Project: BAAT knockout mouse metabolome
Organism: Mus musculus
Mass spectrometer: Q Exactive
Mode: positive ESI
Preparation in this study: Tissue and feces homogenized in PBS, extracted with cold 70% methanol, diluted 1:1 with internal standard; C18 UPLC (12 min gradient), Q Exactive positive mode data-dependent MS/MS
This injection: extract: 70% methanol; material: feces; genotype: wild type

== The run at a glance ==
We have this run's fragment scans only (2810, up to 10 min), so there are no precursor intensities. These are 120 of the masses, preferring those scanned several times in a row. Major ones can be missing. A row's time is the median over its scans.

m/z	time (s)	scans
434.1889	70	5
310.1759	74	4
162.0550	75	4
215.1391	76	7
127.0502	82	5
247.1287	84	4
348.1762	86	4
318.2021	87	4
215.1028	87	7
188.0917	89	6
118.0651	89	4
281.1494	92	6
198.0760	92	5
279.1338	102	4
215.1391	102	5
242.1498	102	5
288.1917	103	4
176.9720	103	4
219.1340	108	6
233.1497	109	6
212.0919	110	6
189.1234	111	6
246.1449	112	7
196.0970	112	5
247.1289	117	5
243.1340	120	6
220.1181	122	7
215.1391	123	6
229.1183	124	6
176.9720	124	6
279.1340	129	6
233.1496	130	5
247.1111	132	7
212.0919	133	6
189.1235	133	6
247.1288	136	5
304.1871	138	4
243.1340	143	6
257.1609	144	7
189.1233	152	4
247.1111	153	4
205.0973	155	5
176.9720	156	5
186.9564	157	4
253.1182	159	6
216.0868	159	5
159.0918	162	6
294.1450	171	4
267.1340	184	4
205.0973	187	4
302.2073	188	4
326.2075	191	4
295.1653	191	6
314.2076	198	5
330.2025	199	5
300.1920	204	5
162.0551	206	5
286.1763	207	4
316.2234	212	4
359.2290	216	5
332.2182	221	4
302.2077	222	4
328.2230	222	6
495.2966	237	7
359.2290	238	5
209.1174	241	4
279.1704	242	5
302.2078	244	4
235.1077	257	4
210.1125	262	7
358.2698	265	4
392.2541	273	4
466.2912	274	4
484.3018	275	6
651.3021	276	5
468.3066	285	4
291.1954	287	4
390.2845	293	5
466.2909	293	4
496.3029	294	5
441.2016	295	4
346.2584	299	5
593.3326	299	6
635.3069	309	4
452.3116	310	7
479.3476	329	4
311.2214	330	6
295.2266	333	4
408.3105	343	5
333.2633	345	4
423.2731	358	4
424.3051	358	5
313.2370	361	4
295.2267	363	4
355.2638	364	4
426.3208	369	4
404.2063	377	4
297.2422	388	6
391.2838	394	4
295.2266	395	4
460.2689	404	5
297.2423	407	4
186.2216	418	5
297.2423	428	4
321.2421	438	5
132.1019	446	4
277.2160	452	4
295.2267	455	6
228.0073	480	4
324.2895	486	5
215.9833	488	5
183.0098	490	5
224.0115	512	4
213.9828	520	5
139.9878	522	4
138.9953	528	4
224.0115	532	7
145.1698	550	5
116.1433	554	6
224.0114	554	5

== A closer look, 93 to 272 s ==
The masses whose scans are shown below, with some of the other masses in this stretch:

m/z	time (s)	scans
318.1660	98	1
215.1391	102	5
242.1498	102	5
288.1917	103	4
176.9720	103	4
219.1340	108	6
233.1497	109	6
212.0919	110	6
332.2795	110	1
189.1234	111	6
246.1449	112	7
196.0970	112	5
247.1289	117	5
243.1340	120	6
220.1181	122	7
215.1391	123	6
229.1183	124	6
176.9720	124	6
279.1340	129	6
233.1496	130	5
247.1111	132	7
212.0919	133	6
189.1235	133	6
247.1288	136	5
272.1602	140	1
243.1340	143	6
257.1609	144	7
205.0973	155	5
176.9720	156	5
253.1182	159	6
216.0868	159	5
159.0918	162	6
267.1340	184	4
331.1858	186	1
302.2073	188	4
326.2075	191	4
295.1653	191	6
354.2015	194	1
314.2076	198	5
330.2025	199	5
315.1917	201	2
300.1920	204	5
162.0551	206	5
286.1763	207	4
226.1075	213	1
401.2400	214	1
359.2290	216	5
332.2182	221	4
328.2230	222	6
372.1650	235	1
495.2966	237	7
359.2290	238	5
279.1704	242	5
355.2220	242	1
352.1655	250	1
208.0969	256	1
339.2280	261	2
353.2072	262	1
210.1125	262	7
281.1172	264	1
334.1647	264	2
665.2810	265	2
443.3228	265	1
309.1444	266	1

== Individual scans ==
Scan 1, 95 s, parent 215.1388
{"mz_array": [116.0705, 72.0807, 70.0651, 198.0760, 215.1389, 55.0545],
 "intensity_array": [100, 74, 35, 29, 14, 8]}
Ion formula C10H19N2O3+; adduct and structure open.
Peak assignments: m/z 55.0545 C4H7+; m/z 70.0651 C4H8N+; m/z 72.0807 C4H10N+; m/z 116.0705 C5H10NO2+; m/z 215.1389 C10H19N2O3+ (precursor)

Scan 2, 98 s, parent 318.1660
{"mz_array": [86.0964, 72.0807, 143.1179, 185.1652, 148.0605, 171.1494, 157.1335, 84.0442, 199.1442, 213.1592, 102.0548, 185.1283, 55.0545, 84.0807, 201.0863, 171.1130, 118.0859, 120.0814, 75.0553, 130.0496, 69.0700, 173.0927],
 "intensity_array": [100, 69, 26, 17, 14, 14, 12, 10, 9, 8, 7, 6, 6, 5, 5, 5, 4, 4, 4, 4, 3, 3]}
C13H24N3O6+; most likely C13H23N3O6 as [M+H]+. No structure assigned.
Ranked candidates for C13H23N3O6 [M+H]+: Ala-Val-Glu, CC(N)C(=O)NC(C(=O)NC(CCC(=O)O)C(=O)O)C(C)C, p=9%; Val-Ala-Glu, CC(NC(=O)C(N)C(C)C)C(=O)NC(CCC(=O)O)C(=O)O, p=7%; Gly-Ile-Glu, CCC(C)C(NC(=O)CN)C(=O)NC(CCC(=O)O)C(=O)O, p=3%; none of these, p=81%
Peak assignments: m/z 55.0545 C4H7+; m/z 72.0807 C4H10N+; m/z 75.0553 C2H7N2O+; m/z 84.0442 C4H6NO+; m/z 84.0807 C5H10N+; m/z 86.0964 C5H12N+; m/z 102.0548 C4H8NO2+; m/z 118.0859 C5H12NO2+; m/z 120.0814 C8H10N+; m/z 130.0496 C5H8NO3+; m/z 143.1179 C7H15N2O+; m/z 148.0605 C5H10NO4+; m/z 157.1335 C8H17N2O+; m/z 171.1130 C8H15N2O2+; m/z 171.1494 C9H19N2O+; m/z 185.1283 C9H17N2O2+; m/z 185.1652 C10H21N2O+; m/z 199.1442 C10H19N2O2+; m/z 201.0863 C8H13N2O4+; m/z 213.1592 C11H21N2O2+

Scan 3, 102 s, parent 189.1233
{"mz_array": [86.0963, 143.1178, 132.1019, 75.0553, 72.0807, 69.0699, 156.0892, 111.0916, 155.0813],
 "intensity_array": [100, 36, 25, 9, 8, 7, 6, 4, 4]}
C8H17N2O3+; most likely C8H16N2O3 as [M+H]+. No structure assigned.
Ranked candidates for C8H16N2O3 [M+H]+: Gly-Ile, CCC(C)C(NC(=O)CN)C(=O)O, p=16%; Gly-Leu, CC(C)CC(NC(=O)CN)C(=O)O, p=12%; none of these, p=72%
Peak assignments: m/z 69.0699 C5H9+; m/z 72.0807 C4H10N+; m/z 75.0553 C2H7N2O+; m/z 86.0963 C5H12N+; m/z 111.0916 C6H11N2+; m/z 132.1019 C6H14NO2+; m/z 143.1178 C7H15N2O+

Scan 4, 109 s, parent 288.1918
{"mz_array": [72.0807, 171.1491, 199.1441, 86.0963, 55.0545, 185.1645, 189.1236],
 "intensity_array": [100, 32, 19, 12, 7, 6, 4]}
C13H26N3O4+; most likely C13H25N3O4 as [M+H]+. No structure assigned.
Ranked candidates for C13H25N3O4 [M+H]+: Val-Val-Ala, CC(NC(=O)C(NC(=O)C(N)C(C)C)C(C)C)C(=O)O, p=27%; Val-Ala-Val, CC(NC(=O)C(N)C(C)C)C(=O)NC(C(=O)O)C(C)C, p=7%; none of these, p=66%
Peak assignments: m/z 55.0545 C4H7+; m/z 72.0807 C4H10N+; m/z 86.0963 C5H12N+; m/z 171.1491 C9H19N2O+; m/z 185.1645 C10H21N2O+; m/z 189.1236 C8H17N2O3+; m/z 199.1441 C10H19N2O2+

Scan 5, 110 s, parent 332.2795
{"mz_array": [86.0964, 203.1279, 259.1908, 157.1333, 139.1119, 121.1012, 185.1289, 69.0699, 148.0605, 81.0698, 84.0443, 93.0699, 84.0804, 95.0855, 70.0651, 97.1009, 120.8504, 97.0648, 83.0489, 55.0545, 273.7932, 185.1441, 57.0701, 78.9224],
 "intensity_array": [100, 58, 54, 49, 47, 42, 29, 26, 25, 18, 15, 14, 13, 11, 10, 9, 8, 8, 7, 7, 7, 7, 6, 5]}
Ion formula C18H38NO4+; adduct and structure open.
Peak assignments: m/z 55.0545 C4H7+; m/z 57.0701 C4H9+; m/z 69.0699 C5H9+; m/z 81.0698 C6H9+; m/z 83.0489 C5H7O+; m/z 93.0699 C7H9+; m/z 95.0855 C7H11+; m/z 97.0648 C6H9O+; m/z 97.1009 C7H13+; m/z 121.1012 C9H13+; m/z 139.1119 C9H15O+; m/z 203.1279 C10H19O4+; m/z 259.1908 C14H27O4+

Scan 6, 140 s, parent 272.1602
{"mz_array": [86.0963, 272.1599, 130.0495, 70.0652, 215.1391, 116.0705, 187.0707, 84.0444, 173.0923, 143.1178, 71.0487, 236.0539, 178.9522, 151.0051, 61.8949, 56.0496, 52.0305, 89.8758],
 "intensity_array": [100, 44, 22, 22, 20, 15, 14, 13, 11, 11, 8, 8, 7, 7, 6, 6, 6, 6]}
Tentative composition C12H22N3O4+.
Peak assignments: m/z 56.0496 C3H6N+; m/z 70.0652 C4H8N+; m/z 71.0487 C4H7O+; m/z 84.0444 C4H6NO+; m/z 86.0963 C5H12N+; m/z 116.0705 C5H10NO2+; m/z 130.0495 C5H8NO3+; m/z 143.1178 C7H15N2O+; m/z 173.0923 C7H13N2O3+; m/z 187.0707 C7H11N2O4+; m/z 215.1391 C10H19N2O3+; m/z 272.1599 C12H22N3O4+ (precursor)

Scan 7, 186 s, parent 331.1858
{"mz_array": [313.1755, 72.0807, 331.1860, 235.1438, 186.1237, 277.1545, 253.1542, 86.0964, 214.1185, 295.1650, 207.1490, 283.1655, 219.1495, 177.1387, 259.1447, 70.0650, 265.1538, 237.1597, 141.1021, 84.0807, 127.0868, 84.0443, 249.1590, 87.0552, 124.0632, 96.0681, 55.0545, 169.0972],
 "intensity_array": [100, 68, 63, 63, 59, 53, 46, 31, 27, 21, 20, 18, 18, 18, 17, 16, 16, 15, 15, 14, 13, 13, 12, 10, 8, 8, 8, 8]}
C15H27N2O6+; most likely C15H26N2O6 as [M+H]+. No structure assigned.
Peak assignments: m/z 55.0545 C4H7+; m/z 70.0650 C4H8N+; m/z 72.0807 C4H10N+; m/z 84.0443 C4H6NO+; m/z 84.0807 C5H10N+; m/z 86.0964 C5H12N+; m/z 87.0552 C3H7N2O+; m/z 127.0868 C6H11N2O+; m/z 141.1021 C7H13N2O+; m/z 169.0972 C8H13N2O2+; m/z 177.1387 C11H17N2+; m/z 207.1490 C12H19N2O+; m/z 219.1495 C13H19N2O+; m/z 235.1438 C13H19N2O2+; m/z 237.1597 C13H21N2O2+; m/z 249.1590 C14H21N2O2+; m/z 253.1542 C13H21N2O3+; m/z 259.1447 C15H19N2O2+; m/z 265.1538 C14H21N2O3+; m/z 277.1545 C15H21N2O3+; m/z 283.1655 C14H23N2O4+; m/z 295.1650 C15H23N2O4+; m/z 313.1755 C15H25N2O5+; m/z 331.1860 C15H27N2O6+ (precursor)

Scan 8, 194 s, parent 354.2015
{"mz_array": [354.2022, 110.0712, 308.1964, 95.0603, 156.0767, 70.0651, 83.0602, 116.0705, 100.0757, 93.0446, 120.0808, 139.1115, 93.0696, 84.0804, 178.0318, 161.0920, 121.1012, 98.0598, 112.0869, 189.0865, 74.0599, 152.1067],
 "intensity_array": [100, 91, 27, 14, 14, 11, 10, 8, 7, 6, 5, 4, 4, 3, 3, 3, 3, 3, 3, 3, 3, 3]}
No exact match. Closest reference: a known compound, CCCCCCCCC(=O)NC(Cc1c[nH]cn1)C(=O)O ([M+H]+ 296.1969), shifted by +58.0055 (+C2H2O2). Ion C17H28N3O5+, neutral C17H27N3O5. The formula is firmer than the structure.
Peak assignments: m/z 70.0651 C4H8N+; m/z 83.0602 C4H7N2+; m/z 84.0804 C5H10N+; m/z 93.0446 C5H5N2+; m/z 95.0603 C5H7N2+; m/z 110.0712 C5H8N3+; m/z 112.0869 C5H10N3+; m/z 116.0705 C5H10NO2+; m/z 120.0808 C8H10N+; m/z 156.0767 C6H10N3O2+; m/z 308.1964 C16H26N3O3+; m/z 354.2022 C17H28N3O5+ (precursor)

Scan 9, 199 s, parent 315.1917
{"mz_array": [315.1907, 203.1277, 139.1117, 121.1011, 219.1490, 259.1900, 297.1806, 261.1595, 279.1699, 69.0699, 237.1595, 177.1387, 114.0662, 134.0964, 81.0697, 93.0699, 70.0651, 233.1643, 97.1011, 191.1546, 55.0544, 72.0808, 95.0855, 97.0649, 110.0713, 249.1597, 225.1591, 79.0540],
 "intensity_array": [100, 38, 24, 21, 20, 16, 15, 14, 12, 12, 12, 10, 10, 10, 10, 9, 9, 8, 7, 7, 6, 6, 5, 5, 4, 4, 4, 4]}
Tentative composition C15H27N2O5+. This ion alone may not settle the call.
Peak assignments: m/z 55.0544 C4H7+; m/z 69.0699 C5H9+; m/z 70.0651 C4H8N+; m/z 72.0808 C4H10N+; m/z 79.0540 C6H7+; m/z 81.0697 C6H9+; m/z 93.0699 C7H9+; m/z 95.0855 C7H11+; m/z 97.0649 C6H9O+; m/z 97.1011 C7H13+; m/z 121.1011 C9H13+; m/z 134.0964 C9H12N+; m/z 139.1117 C9H15O+; m/z 177.1387 C11H17N2+; m/z 191.1546 C12H19N2+; m/z 203.1277 C10H19O4+; m/z 219.1490 C13H19N2O+; m/z 225.1591 C12H21N2O2+; m/z 233.1643 C14H21N2O+; m/z 237.1595 C13H21N2O2+; m/z 249.1597 C14H21N2O2+; m/z 259.1900 C14H27O4+; m/z 261.1595 C15H21N2O2+; m/z 279.1699 C15H23N2O3+; m/z 297.1806 C15H25N2O4+; m/z 315.1907 C15H27N2O5+ (precursor)

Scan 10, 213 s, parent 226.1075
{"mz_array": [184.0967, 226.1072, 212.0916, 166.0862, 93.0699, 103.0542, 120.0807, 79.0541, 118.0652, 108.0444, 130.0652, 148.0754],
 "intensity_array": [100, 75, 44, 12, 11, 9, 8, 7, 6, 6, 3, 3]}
C11H16NO4+; most likely C11H15NO4 as [M+H]+. No structure assigned.
Ranked candidates for C11H15NO4 [M+H]+: methyl 5-[(3S)-3,4-dihydroxybutyl]pyridine-2-carboxylate, COC(=O)c1ccc(CCC(O)CO)cn1 (in silico), p=21%; methyl 5-hydroxy-6-(4-hydroxybutyl)pyridine-2-carboxylate, COC(=O)c1ccc(O)c(CCCCO)n1, p=5%; none of these, p=74%
Peak assignments: m/z 79.0541 C6H7+; m/z 93.0699 C7H9+; m/z 103.0542 C8H7+; m/z 108.0444 C6H6NO+; m/z 118.0652 C8H8N+; m/z 120.0807 C8H10N+; m/z 166.0862 C9H12NO2+; m/z 184.0967 C9H14NO3+; m/z 212.0916 C10H14NO4+; m/z 226.1072 C11H16NO4+ (precursor)

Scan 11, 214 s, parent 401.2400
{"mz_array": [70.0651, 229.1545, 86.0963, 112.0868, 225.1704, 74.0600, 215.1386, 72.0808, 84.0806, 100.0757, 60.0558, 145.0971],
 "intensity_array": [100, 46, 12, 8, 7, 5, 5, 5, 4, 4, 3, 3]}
C18H33N4O6+; most likely C18H32N4O6 as [M+H]+. No structure assigned.
Peak assignments: m/z 70.0651 C4H8N+; m/z 72.0808 C4H10N+; m/z 74.0600 C3H8NO+; m/z 84.0806 C5H10N+; m/z 86.0963 C5H12N+; m/z 112.0868 C5H10N3+; m/z 215.1386 C10H19N2O3+; m/z 225.1704 C11H21N4O+; m/z 229.1545 C11H21N2O3+

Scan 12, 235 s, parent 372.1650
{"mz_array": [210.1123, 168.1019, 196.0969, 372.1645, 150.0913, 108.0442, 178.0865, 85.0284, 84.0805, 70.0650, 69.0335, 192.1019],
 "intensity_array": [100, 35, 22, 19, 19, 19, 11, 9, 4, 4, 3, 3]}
Tentative composition C17H26NO8+.
Peak assignments: m/z 70.0650 C4H8N+; m/z 84.0805 C5H10N+; m/z 85.0284 C4H5O2+; m/z 108.0442 C6H6NO+; m/z 150.0913 C9H12NO+; m/z 168.1019 C9H14NO2+; m/z 178.0865 C10H12NO2+; m/z 196.0969 C10H14NO3+; m/z 210.1123 C11H16NO3+; m/z 372.1645 C17H26NO8+ (precursor)

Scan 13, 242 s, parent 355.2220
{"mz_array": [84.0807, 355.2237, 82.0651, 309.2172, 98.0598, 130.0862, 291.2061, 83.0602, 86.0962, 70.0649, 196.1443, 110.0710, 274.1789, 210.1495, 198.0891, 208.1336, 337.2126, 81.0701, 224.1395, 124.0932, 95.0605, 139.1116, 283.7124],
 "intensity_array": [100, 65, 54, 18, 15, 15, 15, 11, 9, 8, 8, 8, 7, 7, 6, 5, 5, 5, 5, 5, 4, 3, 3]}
Ion C18H31N2O5+; neutral C18H30N2O5, RDBE 5; structure open.
Peak assignments: m/z 70.0649 C4H8N+; m/z 81.0701 C6H9+; m/z 82.0651 C5H8N+; m/z 83.0602 C4H7N2+; m/z 84.0807 C5H10N+; m/z 86.0962 C5H12N+; m/z 95.0605 C5H7N2+; m/z 98.0598 C5H8NO+; m/z 130.0862 C6H12NO2+; m/z 208.1336 C12H18NO2+; m/z 210.1495 C12H20NO2+; m/z 274.1789 C17H24NO2+; m/z 291.2061 C17H27N2O2+; m/z 309.2172 C17H29N2O3+; m/z 337.2126 C18H29N2O4+; m/z 355.2237 C18H31N2O5+ (precursor)

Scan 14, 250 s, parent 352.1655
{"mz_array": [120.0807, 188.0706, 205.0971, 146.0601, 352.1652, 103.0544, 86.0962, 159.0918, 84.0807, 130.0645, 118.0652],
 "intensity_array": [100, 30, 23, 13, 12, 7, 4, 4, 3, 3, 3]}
[M+H]+ of H-phe-trp-oh (C20H21N3O3); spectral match. NC(Cc1ccccc1)C(=O)NC(Cc1c[nH]c2ccccc12)C(=O)O.
Peak assignments: m/z 103.0544 C8H7+; m/z 120.0807 C8H10N+ phenylalanine immonium; m/z 130.0645 C9H8N+ indolylmethyl (quinolinium); m/z 146.0601 C9H8NO+; m/z 159.0918 C10H11N2+ tryptophan immonium; m/z 188.0706 C11H10NO2+ (*C(Cc1c[nH]c2ccccc12)C(=O)O); m/z 205.0971 C11H13N2O2+ (*NC(Cc1c[nH]c2ccccc12)C(=O)O); m/z 352.1652 C20H22N3O3+ (precursor)

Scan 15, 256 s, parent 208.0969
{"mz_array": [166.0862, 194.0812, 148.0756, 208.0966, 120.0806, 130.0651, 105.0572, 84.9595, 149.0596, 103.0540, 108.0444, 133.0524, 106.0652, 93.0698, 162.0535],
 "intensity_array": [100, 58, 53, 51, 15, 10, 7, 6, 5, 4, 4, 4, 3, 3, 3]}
[M+H]+ of C11H13NO3; best candidate, uncertain: methyl 5-(3-oxobutyl)pyridine-2-carboxylate, COC(=O)c1ccc(CCC(C)=O)cn1.
Ranked candidates for C11H13NO3 [M+H]+: methyl 5-(3-oxobutyl)pyridine-2-carboxylate, COC(=O)c1ccc(CCC(C)=O)cn1, p=63%; methyl 4-oxo-5,6,7,8-tetrahydro-1H-quinoline-2-carboxylate, COC(=O)c1cc(=O)c2c([nH]1)CCCC2, p=6%; none of these, p=31%
Peak assignments: m/z 103.0540 C8H7+; m/z 120.0806 C8H10N+; m/z 130.0651 C9H8N+; m/z 148.0756 C9H10NO+; m/z 149.0596 C9H9O2+; m/z 166.0862 C9H12NO2+; m/z 194.0812 C10H12NO3+; m/z 208.0966 C11H14NO3+ (precursor)

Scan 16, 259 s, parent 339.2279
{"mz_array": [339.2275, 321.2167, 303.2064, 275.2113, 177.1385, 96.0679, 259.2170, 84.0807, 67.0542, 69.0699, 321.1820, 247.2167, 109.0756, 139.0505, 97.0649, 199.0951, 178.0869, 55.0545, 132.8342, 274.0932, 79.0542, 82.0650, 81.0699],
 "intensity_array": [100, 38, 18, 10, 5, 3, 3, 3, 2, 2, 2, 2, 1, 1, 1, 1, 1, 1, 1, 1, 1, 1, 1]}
Ion formula C18H31N2O4+; adduct and structure open.
Peak assignments: m/z 67.0542 C5H7+; m/z 69.0699 C5H9+; m/z 84.0807 C5H10N+; m/z 177.1385 C11H17N2+; m/z 247.2167 C16H27N2+; m/z 259.2170 C17H27N2+; m/z 275.2113 C17H27N2O+; m/z 303.2064 C18H27N2O2+; m/z 321.2167 C18H29N2O3+; m/z 339.2275 C18H31N2O4+ (precursor)

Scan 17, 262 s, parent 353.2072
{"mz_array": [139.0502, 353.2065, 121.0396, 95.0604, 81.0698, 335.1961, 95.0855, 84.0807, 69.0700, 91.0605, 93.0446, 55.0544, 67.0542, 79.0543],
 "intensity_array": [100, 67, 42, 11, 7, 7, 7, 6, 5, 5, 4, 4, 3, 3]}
Tentative composition C18H29N2O5+.
Peak assignments: m/z 55.0544 C4H7+; m/z 69.0700 C5H9+; m/z 81.0698 C6H9+; m/z 84.0807 C5H10N+; m/z 93.0446 C5H5N2+; m/z 95.0604 C5H7N2+; m/z 95.0855 C7H11+; m/z 121.0396 C6H5N2O+; m/z 139.0502 C6H7N2O2+; m/z 335.1961 C18H27N2O4+; m/z 353.2065 C18H29N2O5+ (precursor)

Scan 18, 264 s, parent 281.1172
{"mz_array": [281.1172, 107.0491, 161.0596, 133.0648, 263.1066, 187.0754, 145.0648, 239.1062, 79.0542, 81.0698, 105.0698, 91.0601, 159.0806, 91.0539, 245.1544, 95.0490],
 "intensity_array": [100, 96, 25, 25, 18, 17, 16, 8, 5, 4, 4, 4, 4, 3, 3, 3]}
Ion formula C18H17O3+; adduct and structure open.
Peak assignments: m/z 79.0542 C6H7+; m/z 81.0698 C6H9+; m/z 105.0698 C8H9+; m/z 107.0491 C7H7O+; m/z 133.0648 C9H9O+; m/z 145.0648 C10H9O+; m/z 161.0596 C10H9O2+; m/z 187.0754 C12H11O2+; m/z 239.1062 C16H15O2+; m/z 263.1066 C18H15O2+; m/z 281.1172 C18H17O3+ (precursor)

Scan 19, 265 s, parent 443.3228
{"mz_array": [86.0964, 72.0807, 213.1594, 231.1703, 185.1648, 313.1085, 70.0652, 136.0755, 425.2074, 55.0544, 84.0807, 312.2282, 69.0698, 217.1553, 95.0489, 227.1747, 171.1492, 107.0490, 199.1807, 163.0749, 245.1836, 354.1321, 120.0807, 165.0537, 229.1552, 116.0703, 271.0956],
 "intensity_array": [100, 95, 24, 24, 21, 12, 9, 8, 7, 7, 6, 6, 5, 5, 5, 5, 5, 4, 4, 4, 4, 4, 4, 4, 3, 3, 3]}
C22H43N4O5+; most likely C22H42N4O5 as [M+H]+. No structure assigned.
Peak assignments: m/z 55.0544 C4H7+; m/z 69.0698 C5H9+; m/z 70.0652 C4H8N+; m/z 72.0807 C4H10N+; m/z 84.0807 C5H10N+; m/z 86.0964 C5H12N+; m/z 95.0489 C6H7O+; m/z 107.0490 C7H7O+; m/z 136.0755 C8H10NO+; m/z 163.0749 C10H11O2+; m/z 171.1492 C9H19N2O+; m/z 185.1648 C10H21N2O+; m/z 199.1807 C11H23N2O+; m/z 213.1594 C11H21N2O2+; m/z 217.1553 C10H21N2O3+; m/z 227.1747 C12H23N2O2+; m/z 231.1703 C11H23N2O3+; m/z 312.2282 C16H30N3O3+

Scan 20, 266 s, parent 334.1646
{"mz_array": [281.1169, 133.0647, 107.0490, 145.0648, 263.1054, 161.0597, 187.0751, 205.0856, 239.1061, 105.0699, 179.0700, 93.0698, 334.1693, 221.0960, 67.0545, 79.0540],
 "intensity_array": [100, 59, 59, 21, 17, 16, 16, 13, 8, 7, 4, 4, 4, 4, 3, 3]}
C18H24NO5+; most likely C18H20O5 as [M+NH4]+. No structure assigned.
Peak assignments: m/z 93.0698 C7H9+; m/z 105.0699 C8H9+; m/z 107.0490 C7H7O+; m/z 133.0647 C9H9O+; m/z 145.0648 C10H9O+; m/z 161.0597 C10H9O2+; m/z 179.0700 C10H11O3+; m/z 187.0751 C12H11O2+; m/z 205.0856 C12H13O3+; m/z 239.1061 C16H15O2+; m/z 263.1054 C18H15O2+; m/z 281.1169 C18H17O3+

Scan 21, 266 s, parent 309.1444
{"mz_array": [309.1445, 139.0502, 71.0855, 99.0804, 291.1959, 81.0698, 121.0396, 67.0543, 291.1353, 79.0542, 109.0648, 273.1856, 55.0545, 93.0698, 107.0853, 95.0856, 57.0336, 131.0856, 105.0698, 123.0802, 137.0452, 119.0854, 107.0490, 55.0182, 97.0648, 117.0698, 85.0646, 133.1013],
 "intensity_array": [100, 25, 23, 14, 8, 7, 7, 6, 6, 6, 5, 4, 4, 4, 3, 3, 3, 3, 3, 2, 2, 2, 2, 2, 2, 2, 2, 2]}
C15H21N2O5+; most likely C15H20N2O5 as [M+H]+. No structure assigned.
Peak assignments: m/z 55.0182 C3H3O+; m/z 55.0545 C4H7+; m/z 57.0336 C3H5O+; m/z 67.0543 C5H7+; m/z 71.0855 C5H11+; m/z 79.0542 C6H7+; m/z 81.0698 C6H9+; m/z 85.0646 C5H9O+; m/z 93.0698 C7H9+; m/z 95.0856 C7H11+; m/z 97.0648 C6H9O+; m/z 99.0804 C6H11O+; m/z 105.0698 C8H9+; m/z 107.0490 C7H7O+; m/z 107.0853 C8H11+; m/z 109.0648 C7H9O+; m/z 117.0698 C9H9+; m/z 119.0854 C9H11+; m/z 121.0396 C6H5N2O+; m/z 123.0802 C8H11O+; m/z 131.0856 C10H11+; m/z 133.1013 C10H13+; m/z 137.0452 C4H9O5+; m/z 139.0502 C6H7N2O2+; m/z 309.1445 C15H21N2O5+ (precursor)

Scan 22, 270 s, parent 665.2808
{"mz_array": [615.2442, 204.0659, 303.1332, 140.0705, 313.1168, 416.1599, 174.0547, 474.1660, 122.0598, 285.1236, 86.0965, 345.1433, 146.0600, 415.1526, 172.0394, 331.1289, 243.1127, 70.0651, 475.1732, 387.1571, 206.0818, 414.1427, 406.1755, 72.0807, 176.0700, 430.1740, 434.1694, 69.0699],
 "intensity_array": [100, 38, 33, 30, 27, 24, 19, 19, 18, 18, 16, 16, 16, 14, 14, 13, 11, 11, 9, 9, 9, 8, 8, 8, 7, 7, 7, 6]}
C34H41N4O10+; most likely C34H40N4O10 as [M+H]+. No structure assigned.
Peak assignments: m/z 69.0699 C5H9+; m/z 70.0651 C4H8N+; m/z 72.0807 C4H10N+; m/z 86.0965 C5H12N+; m/z 122.0598 C7H8NO+; m/z 140.0705 C7H10NO2+; m/z 146.0600 C9H8NO+; m/z 172.0394 C10H6NO2+; m/z 174.0547 C10H8NO2+; m/z 176.0700 C10H10NO2+; m/z 204.0659 C11H10NO3+; m/z 206.0818 C11H12NO3+; m/z 243.1127 C14H15N2O2+; m/z 285.1236 C16H17N2O3+; m/z 303.1332 C16H19N2O4+; m/z 313.1168 C17H17N2O4+; m/z 331.1289 C17H19N2O5+; m/z 345.1433 C18H21N2O5+; m/z 406.1755 C23H24N3O4+; m/z 416.1599 C24H22N3O4+; m/z 434.1694 C24H24N3O5+; m/z 474.1660 C26H24N3O6+; m/z 615.2442 C33H35N4O8+

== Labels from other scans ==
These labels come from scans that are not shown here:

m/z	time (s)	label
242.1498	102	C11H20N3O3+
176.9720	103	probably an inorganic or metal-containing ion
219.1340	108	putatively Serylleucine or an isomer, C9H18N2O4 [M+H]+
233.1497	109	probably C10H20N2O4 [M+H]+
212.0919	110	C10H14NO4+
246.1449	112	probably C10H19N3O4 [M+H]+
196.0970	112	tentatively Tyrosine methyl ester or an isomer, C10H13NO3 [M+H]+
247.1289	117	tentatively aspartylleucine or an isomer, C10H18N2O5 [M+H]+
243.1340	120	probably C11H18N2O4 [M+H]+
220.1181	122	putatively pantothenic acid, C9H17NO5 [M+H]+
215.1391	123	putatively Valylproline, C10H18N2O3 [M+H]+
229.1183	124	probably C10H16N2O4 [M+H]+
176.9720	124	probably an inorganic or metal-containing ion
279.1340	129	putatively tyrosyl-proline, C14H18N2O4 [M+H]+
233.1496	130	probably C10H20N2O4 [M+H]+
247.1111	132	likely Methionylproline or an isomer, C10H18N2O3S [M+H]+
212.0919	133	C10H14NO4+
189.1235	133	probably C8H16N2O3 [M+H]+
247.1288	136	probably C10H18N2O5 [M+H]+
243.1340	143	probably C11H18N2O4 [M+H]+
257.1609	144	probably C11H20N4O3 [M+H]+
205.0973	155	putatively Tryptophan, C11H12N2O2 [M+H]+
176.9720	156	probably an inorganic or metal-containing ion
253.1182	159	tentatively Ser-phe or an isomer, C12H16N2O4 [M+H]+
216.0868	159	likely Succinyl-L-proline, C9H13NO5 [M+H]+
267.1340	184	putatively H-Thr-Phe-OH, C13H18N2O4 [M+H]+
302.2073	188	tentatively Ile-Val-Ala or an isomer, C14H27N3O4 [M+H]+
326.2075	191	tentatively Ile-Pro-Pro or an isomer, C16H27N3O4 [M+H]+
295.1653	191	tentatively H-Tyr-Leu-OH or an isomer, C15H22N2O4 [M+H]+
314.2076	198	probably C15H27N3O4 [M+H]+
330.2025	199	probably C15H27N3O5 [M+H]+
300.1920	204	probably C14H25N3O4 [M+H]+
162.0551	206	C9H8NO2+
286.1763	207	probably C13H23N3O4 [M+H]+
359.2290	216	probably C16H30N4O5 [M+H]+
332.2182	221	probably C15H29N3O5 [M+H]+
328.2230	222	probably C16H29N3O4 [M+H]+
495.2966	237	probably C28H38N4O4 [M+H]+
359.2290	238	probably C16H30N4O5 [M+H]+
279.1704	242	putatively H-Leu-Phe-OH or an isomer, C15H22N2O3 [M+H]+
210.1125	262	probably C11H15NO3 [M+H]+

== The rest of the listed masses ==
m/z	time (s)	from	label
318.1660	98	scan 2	probably C13H23N3O6 [M+H]+
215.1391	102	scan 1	C10H19N2O3+
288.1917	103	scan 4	probably C13H25N3O4 [M+H]+
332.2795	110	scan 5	C18H38NO4+
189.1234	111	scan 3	probably C8H16N2O3 [M+H]+
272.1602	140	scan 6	tentatively C12H22N3O4+
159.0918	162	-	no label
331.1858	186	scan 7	probably C15H26N2O6 [M+H]+
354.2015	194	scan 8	probably C17H27N3O5 [M+H]+
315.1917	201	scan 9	tentatively C15H27N2O5+
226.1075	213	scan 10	probably C11H15NO4 [M+H]+
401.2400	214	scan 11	probably C18H32N4O6 [M+H]+
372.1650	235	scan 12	tentatively C17H26NO8+
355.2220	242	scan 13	C18H31N2O5+
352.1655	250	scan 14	putatively H-phe-trp-oh, C20H21N3O3 [M+H]+
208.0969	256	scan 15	tentatively methyl 5-(3-oxobutyl)pyridine-2-carboxylate, C11H13NO3 [M+H]+
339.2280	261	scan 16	C18H31N2O4+
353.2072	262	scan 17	tentatively C18H29N2O5+
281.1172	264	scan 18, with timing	probably [M+H-2H2O]+ of the molecule that gives 334.1647 (C18H20O5)
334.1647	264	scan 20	probably C18H20O5 [M+NH4]+
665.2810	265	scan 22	probably C34H40N4O10 [M+H]+
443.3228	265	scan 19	probably C22H42N4O5 [M+H]+
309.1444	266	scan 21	probably C15H20N2O5 [M+H]+

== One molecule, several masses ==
- At 264 s, 2 masses probably come from one molecule, C18H20O5: 334.1647 [M+NH4]+ and 281.1172 [M+H-2H2O]+.